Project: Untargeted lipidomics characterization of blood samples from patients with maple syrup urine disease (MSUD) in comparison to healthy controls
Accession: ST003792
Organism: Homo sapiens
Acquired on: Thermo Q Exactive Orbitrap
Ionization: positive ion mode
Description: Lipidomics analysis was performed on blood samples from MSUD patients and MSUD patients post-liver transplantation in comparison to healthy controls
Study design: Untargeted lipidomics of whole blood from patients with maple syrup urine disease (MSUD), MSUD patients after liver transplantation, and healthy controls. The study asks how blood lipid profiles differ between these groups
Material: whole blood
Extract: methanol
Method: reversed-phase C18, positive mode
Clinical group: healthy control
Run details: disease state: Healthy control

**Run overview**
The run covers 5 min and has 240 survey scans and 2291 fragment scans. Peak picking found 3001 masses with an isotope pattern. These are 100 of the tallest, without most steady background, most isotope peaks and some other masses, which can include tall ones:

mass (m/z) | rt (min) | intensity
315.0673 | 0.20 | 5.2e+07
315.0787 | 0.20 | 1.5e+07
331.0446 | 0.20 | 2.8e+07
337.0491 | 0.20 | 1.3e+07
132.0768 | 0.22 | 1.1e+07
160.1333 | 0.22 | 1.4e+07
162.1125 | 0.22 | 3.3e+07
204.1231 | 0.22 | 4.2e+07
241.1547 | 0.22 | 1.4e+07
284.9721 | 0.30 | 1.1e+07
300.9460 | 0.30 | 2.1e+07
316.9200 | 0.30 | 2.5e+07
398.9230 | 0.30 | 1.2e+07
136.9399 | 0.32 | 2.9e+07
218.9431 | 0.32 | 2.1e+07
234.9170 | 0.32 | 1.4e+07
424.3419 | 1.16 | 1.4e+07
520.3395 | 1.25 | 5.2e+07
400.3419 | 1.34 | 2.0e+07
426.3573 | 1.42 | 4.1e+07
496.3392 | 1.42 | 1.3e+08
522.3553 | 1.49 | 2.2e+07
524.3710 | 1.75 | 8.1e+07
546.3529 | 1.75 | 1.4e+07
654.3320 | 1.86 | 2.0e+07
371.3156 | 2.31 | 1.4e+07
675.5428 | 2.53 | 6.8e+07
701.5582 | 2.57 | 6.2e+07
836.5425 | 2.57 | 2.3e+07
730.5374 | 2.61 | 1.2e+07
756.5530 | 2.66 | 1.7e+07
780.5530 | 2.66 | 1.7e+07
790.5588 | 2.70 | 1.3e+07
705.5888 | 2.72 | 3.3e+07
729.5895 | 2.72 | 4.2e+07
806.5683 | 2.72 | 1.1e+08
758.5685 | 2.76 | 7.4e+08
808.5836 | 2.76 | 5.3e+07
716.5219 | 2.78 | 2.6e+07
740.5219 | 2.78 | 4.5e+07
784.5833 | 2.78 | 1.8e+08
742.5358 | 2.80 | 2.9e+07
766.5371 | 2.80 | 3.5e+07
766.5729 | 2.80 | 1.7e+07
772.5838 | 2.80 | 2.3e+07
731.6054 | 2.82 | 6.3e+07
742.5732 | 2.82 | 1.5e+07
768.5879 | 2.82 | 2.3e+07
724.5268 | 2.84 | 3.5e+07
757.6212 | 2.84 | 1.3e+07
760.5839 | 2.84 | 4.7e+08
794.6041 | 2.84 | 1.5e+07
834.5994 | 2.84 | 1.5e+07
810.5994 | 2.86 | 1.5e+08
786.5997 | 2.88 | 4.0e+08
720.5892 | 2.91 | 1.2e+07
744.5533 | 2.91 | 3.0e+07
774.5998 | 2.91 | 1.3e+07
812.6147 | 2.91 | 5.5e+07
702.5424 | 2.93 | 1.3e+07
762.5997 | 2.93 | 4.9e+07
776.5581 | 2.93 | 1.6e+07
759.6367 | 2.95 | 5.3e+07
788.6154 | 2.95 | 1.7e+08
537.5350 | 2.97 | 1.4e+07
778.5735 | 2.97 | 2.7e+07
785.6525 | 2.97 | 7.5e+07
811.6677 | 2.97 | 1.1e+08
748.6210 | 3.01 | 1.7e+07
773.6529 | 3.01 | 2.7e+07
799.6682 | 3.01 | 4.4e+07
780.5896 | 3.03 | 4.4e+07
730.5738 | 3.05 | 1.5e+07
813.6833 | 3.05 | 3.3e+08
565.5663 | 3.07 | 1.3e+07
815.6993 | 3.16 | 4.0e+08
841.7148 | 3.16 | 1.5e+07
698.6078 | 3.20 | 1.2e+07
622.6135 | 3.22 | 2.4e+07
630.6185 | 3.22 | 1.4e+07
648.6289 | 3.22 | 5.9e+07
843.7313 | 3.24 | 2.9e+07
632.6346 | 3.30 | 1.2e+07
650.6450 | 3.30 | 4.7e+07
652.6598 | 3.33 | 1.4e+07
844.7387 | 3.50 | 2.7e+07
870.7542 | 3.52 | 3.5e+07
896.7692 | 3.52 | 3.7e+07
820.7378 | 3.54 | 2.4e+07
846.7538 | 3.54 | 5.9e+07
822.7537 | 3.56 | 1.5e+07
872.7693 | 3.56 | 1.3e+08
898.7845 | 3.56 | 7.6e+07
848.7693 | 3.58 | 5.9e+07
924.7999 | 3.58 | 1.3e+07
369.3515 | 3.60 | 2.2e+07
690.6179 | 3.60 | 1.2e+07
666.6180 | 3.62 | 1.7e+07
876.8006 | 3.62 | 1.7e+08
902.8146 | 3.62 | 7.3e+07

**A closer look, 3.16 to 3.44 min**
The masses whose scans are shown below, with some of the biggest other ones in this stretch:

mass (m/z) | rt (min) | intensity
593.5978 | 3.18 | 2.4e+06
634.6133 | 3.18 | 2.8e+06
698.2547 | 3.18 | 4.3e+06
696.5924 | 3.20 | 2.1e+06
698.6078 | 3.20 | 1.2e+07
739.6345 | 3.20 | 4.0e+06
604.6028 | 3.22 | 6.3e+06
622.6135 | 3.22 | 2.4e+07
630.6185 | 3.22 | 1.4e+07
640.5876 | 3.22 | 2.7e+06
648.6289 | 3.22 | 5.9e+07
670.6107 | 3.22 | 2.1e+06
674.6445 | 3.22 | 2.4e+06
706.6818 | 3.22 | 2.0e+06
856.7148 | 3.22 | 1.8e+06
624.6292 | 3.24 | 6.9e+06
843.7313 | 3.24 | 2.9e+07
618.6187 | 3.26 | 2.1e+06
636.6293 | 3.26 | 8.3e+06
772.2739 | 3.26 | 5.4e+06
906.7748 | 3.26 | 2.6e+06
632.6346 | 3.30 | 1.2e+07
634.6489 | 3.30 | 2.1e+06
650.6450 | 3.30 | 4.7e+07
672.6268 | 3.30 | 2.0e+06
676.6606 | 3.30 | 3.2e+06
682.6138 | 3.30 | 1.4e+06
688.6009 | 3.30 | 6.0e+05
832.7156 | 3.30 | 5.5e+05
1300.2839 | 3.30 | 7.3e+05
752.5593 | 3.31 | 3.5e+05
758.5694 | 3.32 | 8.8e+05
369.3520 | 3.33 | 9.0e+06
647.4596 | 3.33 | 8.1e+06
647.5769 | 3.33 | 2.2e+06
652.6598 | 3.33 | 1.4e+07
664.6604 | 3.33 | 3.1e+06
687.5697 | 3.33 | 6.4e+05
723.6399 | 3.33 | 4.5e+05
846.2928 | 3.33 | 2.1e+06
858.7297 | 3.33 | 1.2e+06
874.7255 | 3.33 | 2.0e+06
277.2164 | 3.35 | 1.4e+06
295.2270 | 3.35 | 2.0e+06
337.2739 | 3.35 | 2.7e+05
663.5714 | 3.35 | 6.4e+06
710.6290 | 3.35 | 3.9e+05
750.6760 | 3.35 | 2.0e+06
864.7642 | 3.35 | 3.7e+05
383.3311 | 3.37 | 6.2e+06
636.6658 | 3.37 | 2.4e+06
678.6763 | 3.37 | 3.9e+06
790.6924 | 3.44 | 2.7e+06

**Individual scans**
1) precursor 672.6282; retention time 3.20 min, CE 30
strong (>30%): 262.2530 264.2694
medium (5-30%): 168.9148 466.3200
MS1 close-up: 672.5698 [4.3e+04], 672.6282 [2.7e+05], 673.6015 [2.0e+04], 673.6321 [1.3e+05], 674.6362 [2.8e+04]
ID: Tentative composition C44H82NO3+.

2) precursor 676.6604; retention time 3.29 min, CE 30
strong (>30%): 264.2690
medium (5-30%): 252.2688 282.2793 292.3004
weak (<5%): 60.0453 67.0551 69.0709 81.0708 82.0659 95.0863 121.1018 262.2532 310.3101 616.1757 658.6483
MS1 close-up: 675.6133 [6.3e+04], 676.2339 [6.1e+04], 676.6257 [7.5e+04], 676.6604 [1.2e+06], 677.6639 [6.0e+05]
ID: Fragments are those of a ceramide. Mass fits Cer 18:1;O2/26:1, C44H85NO3, as [M+H]+. Double-bond positions are not determined.
Peaks:
292.3004 C20H38N+
264.2690 C18H34N+

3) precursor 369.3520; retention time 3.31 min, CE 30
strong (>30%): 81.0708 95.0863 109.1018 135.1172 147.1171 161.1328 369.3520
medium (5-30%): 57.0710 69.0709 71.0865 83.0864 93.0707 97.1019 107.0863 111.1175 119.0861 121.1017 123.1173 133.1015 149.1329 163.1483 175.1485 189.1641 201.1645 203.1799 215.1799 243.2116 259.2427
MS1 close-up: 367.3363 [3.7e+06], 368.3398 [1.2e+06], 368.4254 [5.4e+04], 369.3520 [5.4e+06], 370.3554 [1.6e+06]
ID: Composition C27H45+; not identified further. Confidence 1.00.
Peaks:
369.3520 C27H45+ precursor
259.2427 C19H31+
243.2116 C18H27+
215.1799 C16H23+
203.1799 C15H23+
201.1645 C15H21+
189.1641 C14H21+
175.1485 C13H19+
163.1483 C12H19+
161.1328 C12H17+
149.1329 C11H17+
147.1171 C11H15+
135.1172 C10H15+
133.1015 C10H13+
123.1173 C9H15+
121.1017 C9H13+
119.0861 C9H11+
111.1175 C8H15+
109.1018 C8H13+
107.0863 C8H11+
97.1019 C7H13+
95.0863 C7H11+
93.0707 C7H9+
83.0864 C6H11+
81.0708 C6H9+
71.0865 C5H11+
69.0709 C5H9+
57.0710 C4H9+

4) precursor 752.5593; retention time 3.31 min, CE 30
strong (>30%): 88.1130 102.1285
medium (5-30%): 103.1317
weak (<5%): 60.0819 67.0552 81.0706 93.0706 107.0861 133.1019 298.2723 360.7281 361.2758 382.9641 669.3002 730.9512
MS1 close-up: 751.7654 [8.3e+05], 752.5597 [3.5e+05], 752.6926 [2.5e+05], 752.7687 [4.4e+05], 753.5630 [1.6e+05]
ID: Tentatively the lipid PE O-38:5 (C43H78NO7P, [M+H]+). Confidence 0.64. The spectrum may be mixed.
Peaks:
102.1285 C6H16N+
88.1130 C5H14N+

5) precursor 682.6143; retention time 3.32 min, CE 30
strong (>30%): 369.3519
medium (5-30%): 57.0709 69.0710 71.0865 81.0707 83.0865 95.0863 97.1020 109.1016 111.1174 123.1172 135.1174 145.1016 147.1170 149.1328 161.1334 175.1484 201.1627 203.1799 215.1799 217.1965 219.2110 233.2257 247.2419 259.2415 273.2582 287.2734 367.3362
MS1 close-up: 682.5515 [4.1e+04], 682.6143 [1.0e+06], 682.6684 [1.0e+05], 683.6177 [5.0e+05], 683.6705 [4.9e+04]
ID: Composition C45H80NO3+; not identified further. Confidence 0.95. Likely class: Steroids and steroid derivatives.
Peaks:
273.2582 C20H33+
219.2110 C16H27+
217.1965 C16H25+
215.1799 C16H23+
203.1799 C15H23+
175.1484 C13H19+
161.1334 C12H17+
149.1328 C11H17+
147.1170 C11H15+
145.1016 C11H13+
135.1174 C10H15+
123.1172 C9H15+
111.1174 C8H15+
109.1016 C8H13+
97.1020 C7H13+
95.0863 C7H11+
83.0865 C6H11+
81.0707 C6H9+
71.0865 C5H11+
69.0710 C5H9+
57.0709 C4H9+

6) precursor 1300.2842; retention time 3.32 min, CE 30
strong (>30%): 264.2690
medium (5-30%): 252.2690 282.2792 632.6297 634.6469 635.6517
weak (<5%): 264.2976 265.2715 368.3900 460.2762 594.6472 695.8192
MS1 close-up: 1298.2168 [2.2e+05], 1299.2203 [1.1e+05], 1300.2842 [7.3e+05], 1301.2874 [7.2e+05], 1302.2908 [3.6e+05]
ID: Composition C84H167N2O6+; not identified further. Confidence 0.96.
Peaks:
368.3900 C24H50NO+
264.2690 C18H34N+
252.2690 C17H34N+

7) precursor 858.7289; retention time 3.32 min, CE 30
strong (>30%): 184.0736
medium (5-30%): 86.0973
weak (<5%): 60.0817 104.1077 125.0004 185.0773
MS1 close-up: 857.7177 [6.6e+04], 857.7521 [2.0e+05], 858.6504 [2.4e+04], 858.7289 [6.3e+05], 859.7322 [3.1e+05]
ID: ether phosphatidylcholine; PC O-42:1; C50H100NO7P; [M+H]+. Only the total of carbons and double bonds is known.
Peaks:
184.0736 C5H15NO4P+
86.0973 C5H12N+

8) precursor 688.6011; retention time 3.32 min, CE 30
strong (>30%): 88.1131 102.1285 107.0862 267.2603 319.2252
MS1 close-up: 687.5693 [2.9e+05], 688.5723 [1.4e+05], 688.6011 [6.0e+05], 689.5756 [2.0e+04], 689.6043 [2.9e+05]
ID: Tentative composition C42H83KNO3+. Another ion of the same compound would help confirm this. Confidence 0.59.
Peaks:
107.0862 C8H11+
102.1285 C6H16N+
88.1131 C5H14N+

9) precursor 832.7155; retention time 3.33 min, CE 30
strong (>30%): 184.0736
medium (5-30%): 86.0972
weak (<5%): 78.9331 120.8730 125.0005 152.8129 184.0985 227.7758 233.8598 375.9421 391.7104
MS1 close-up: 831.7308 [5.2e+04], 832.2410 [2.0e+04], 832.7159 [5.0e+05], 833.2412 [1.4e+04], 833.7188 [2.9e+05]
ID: Lipid: PC O-40:0 (C48H98NO7P, [M+H]+). Only the total of carbons and double bonds is known.
Peaks:
184.0736 C5H15NO4P+
86.0972 C5H12N+

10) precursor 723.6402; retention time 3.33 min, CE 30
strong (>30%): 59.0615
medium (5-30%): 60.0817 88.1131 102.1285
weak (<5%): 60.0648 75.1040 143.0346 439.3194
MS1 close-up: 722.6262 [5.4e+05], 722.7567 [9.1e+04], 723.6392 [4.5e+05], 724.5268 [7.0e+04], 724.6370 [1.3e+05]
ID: Tentative composition C47H83N2O3+. Another ion of the same compound would help confirm this. Confidence 0.85.
Peaks:
102.1285 C6H16N+
88.1131 C5H14N+
60.0817 C3H10N+
59.0615 C2H7N2+

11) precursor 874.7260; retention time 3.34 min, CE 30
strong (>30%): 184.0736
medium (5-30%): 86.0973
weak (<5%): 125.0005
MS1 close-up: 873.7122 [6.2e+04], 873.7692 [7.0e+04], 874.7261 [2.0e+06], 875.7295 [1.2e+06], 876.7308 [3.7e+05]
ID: C50H101NO8P+; most likely C50H100NO8P as [M+H]+. No structure assigned. Confidence 1.00. Likely class: Glycerophospholipids.
Peaks:
184.0736 C5H15NO4P+
86.0973 C5H12N+

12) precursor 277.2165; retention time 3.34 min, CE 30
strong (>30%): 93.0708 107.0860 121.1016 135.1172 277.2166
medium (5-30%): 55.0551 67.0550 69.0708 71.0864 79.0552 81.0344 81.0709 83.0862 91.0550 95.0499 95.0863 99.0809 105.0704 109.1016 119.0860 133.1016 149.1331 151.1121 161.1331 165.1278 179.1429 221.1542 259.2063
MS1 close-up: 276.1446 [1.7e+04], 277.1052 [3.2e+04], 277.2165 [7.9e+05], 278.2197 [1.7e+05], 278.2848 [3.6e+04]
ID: Composition C18H29O2+; not identified further. Confidence 1.00.
Peaks:
277.2166 C18H29O2+ precursor
259.2063 C18H27O+ loss of H2O
221.1542 C14H21O2+ loss of C4H8
165.1278 C11H17O+
161.1331 C12H17+
151.1121 C10H15O+
149.1331 C11H17+
135.1172 C10H15+
133.1016 C10H13+
121.1016 C9H13+
119.0860 C9H11+
109.1016 C8H13+
107.0860 C8H11+
105.0704 C8H9+
99.0809 C6H11O+
95.0863 C7H11+
95.0499 C6H7O+
93.0708 C7H9+
91.0550 C7H7+
83.0862 C6H11+
81.0709 C6H9+
81.0344 C5H5O+
79.0552 C6H7+
71.0864 C5H11+
69.0708 C5H9+
67.0550 C5H7+
55.0551 C4H7+

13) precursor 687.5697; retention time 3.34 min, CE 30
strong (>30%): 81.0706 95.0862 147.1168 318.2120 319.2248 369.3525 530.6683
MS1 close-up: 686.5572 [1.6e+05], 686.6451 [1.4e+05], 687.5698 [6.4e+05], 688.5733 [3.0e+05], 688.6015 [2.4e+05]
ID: Composition C42H80KO4+; not identified further. Another ion of the same compound would help confirm this. Confidence 0.97.
Peaks:
369.3525 C27H45+
147.1168 C11H15+
95.0862 C7H11+
81.0706 C6H9+

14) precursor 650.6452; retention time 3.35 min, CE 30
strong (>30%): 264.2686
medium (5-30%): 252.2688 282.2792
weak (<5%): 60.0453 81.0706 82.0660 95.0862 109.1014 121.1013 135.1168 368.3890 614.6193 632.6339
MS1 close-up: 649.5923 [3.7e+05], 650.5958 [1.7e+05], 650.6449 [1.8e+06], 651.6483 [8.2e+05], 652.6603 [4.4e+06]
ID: Elutes with scan 8, and together they fit one molecule, C42H83NO3, as [M+K]+ there and [M+H]+ here. [M+H]+ of Cer 18:1;O2/24:0, C42H83NO3 (rule-based lipid annotation).

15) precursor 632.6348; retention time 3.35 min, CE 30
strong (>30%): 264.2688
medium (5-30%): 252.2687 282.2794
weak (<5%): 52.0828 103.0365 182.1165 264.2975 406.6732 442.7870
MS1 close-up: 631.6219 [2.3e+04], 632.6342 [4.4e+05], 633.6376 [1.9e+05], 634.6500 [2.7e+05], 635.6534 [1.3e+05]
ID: Cer 18:1;O2/24:0, C42H83NO3, [M+H-H2O]+; ceramide by its class-specific fragments.

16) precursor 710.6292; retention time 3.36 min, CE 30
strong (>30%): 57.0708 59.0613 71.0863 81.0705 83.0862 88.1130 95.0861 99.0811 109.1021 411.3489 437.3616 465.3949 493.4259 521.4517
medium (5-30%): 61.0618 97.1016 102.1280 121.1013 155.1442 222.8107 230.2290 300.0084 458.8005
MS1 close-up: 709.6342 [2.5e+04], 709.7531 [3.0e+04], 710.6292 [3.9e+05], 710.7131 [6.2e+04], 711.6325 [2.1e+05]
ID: Composition C43H84NO6+; not identified further. Confidence 1.00. Likely class: Glycerolipids.
Peaks:
493.4259 C31H57O4+
465.3949 C29H53O4+
411.3489 C25H47O4+
155.1442 C10H19O+
121.1013 C9H13+
109.1021 C8H13+
99.0811 C6H11O+
97.1016 C7H13+
95.0861 C7H11+
83.0862 C6H11+
81.0705 C6H9+
71.0863 C5H11+
57.0708 C4H9+

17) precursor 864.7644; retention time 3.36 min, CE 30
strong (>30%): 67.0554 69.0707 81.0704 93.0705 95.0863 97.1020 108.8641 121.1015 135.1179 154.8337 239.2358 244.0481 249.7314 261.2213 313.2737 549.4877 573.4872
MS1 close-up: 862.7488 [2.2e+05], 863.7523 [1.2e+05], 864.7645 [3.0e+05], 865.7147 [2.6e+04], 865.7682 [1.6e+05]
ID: Tentative composition C53H102NO7+. This spectrum alone may not be enough to confirm it.

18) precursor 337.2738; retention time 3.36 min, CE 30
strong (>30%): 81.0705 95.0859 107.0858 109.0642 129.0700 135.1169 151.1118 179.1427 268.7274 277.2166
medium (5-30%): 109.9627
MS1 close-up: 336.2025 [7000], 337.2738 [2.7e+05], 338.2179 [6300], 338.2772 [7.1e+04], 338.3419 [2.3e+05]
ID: Tentatively the lipid FA 21:3;O (C21H36O3, [M+H]+). Confidence 0.59.
Peaks:
277.2166 C18H29O2+ loss of C3H8O
151.1118 C10H15O+
135.1169 C10H15+
129.0700 C10H9+
107.0858 C8H11+
95.0859 C7H11+
81.0705 C6H9+

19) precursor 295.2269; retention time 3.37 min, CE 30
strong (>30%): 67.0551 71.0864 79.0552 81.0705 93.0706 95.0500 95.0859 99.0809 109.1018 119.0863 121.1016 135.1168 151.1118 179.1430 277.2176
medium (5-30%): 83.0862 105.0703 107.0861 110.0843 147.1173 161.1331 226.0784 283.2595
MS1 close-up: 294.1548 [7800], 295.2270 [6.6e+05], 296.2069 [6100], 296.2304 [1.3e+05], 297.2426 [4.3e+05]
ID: Composition C18H31O3+; not identified further. Confidence 1.00.
Peaks:
277.2176 C18H29O2+ loss of H2O
161.1331 C12H17+
151.1118 C10H15O+
147.1173 C11H15+
135.1168 C10H15+
121.1016 C9H13+
119.0863 C9H11+
109.1018 C8H13+
107.0861 C8H11+
105.0703 C8H9+
99.0809 C6H11O+
95.0859 C7H11+
95.0500 C6H7O+
93.0706 C7H9+
83.0862 C6H11+
81.0705 C6H9+
79.0552 C6H7+
71.0864 C5H11+
67.0551 C5H7+

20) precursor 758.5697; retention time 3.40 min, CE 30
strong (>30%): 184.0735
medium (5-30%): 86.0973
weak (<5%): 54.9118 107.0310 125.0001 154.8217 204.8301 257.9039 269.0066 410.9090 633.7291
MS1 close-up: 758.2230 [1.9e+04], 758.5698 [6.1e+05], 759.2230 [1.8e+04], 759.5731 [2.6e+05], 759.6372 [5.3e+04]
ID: PC 34:2, C42H80NO8P, [M+H]+; phosphatidylcholine by its class-specific fragments.
Peaks:
184.0735 C5H15NO4P+
86.0973 C5H12N+

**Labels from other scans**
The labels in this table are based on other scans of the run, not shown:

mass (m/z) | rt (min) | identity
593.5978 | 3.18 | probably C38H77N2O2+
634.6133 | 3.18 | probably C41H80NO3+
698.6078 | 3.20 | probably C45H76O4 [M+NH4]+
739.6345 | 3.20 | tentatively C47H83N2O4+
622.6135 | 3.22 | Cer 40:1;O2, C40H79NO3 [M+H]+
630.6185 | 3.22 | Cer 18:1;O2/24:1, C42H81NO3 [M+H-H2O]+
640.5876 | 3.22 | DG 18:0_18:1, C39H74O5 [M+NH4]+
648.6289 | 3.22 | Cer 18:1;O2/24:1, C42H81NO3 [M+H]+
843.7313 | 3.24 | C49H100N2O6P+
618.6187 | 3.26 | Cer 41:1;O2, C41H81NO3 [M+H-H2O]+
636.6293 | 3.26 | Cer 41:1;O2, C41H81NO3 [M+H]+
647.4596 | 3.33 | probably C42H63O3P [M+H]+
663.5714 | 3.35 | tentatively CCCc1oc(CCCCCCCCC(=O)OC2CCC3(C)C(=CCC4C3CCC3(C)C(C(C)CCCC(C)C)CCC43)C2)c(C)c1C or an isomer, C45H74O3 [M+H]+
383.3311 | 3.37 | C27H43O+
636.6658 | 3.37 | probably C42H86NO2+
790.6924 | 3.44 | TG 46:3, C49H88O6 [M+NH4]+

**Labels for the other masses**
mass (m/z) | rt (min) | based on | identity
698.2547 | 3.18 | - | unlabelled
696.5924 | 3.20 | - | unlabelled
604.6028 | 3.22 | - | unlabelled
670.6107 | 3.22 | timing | probably [M+Na]+ of the molecule that gives 648.6289 (Cer 18:1;O2/24:1)
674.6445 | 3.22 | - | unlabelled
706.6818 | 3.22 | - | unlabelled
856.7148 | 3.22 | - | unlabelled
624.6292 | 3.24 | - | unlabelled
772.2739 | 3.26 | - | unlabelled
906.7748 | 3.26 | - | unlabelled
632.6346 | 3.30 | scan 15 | Cer 18:1;O2/24:0, C42H83NO3 [M+H-H2O]+
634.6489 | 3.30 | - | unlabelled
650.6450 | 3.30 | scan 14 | Cer 18:1;O2/24:0, C42H83NO3 [M+H]+
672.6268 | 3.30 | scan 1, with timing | tentatively C44H82NO3+, though it may just be [M+Na]+ of the molecule that gives 650.6450 (Cer 18:1;O2/24:0)
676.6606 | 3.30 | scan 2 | Cer 18:1;O2/26:1, C44H85NO3 [M+H]+
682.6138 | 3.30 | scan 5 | C45H80NO3+
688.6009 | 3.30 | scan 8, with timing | probably [M+K]+ of the molecule that gives 650.6450 (Cer 18:1;O2/24:0)
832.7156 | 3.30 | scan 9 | PC O-40:0, C48H98NO7P [M+H]+
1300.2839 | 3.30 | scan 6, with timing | probably [2M+H]+ of the molecule that gives 650.6450 (Cer 18:1;O2/24:0)
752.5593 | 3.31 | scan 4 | tentatively PE O-38:5, C43H78NO7P [M+H]+ (the spectrum may be mixed)
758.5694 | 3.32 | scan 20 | PC 34:2, C42H80NO8P [M+H]+
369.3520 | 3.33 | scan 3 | C27H45+
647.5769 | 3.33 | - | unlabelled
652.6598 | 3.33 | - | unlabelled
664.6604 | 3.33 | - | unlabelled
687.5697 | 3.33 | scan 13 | probably C42H80KO4+
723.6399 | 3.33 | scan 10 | tentatively C47H83N2O3+
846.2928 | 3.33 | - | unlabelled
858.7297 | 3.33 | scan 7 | PC O-42:1, C50H100NO7P [M+H]+
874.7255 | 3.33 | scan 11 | probably C50H100NO8P [M+H]+
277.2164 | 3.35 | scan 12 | C18H29O2+
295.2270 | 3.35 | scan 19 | C18H31O3+
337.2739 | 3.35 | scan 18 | tentatively FA 21:3;O, C21H36O3 [M+H]+
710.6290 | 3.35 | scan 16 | C43H84NO6+
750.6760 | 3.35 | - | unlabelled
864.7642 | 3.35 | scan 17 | tentatively C53H102NO7+
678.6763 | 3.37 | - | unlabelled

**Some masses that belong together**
- At 3.22 min, 2 masses probably come from one molecule, Cer 18:1;O2/24:1 (C42H81NO3): 648.6289 [M+H]+ and 670.6107 [M+Na]+.
- At 3.30 min, 3 masses probably come from one molecule, Cer 18:1;O2/24:0 (C42H83NO3): 650.6450 [M+H]+, 688.6009 [M+K]+ and 1300.2839 [2M+H]+.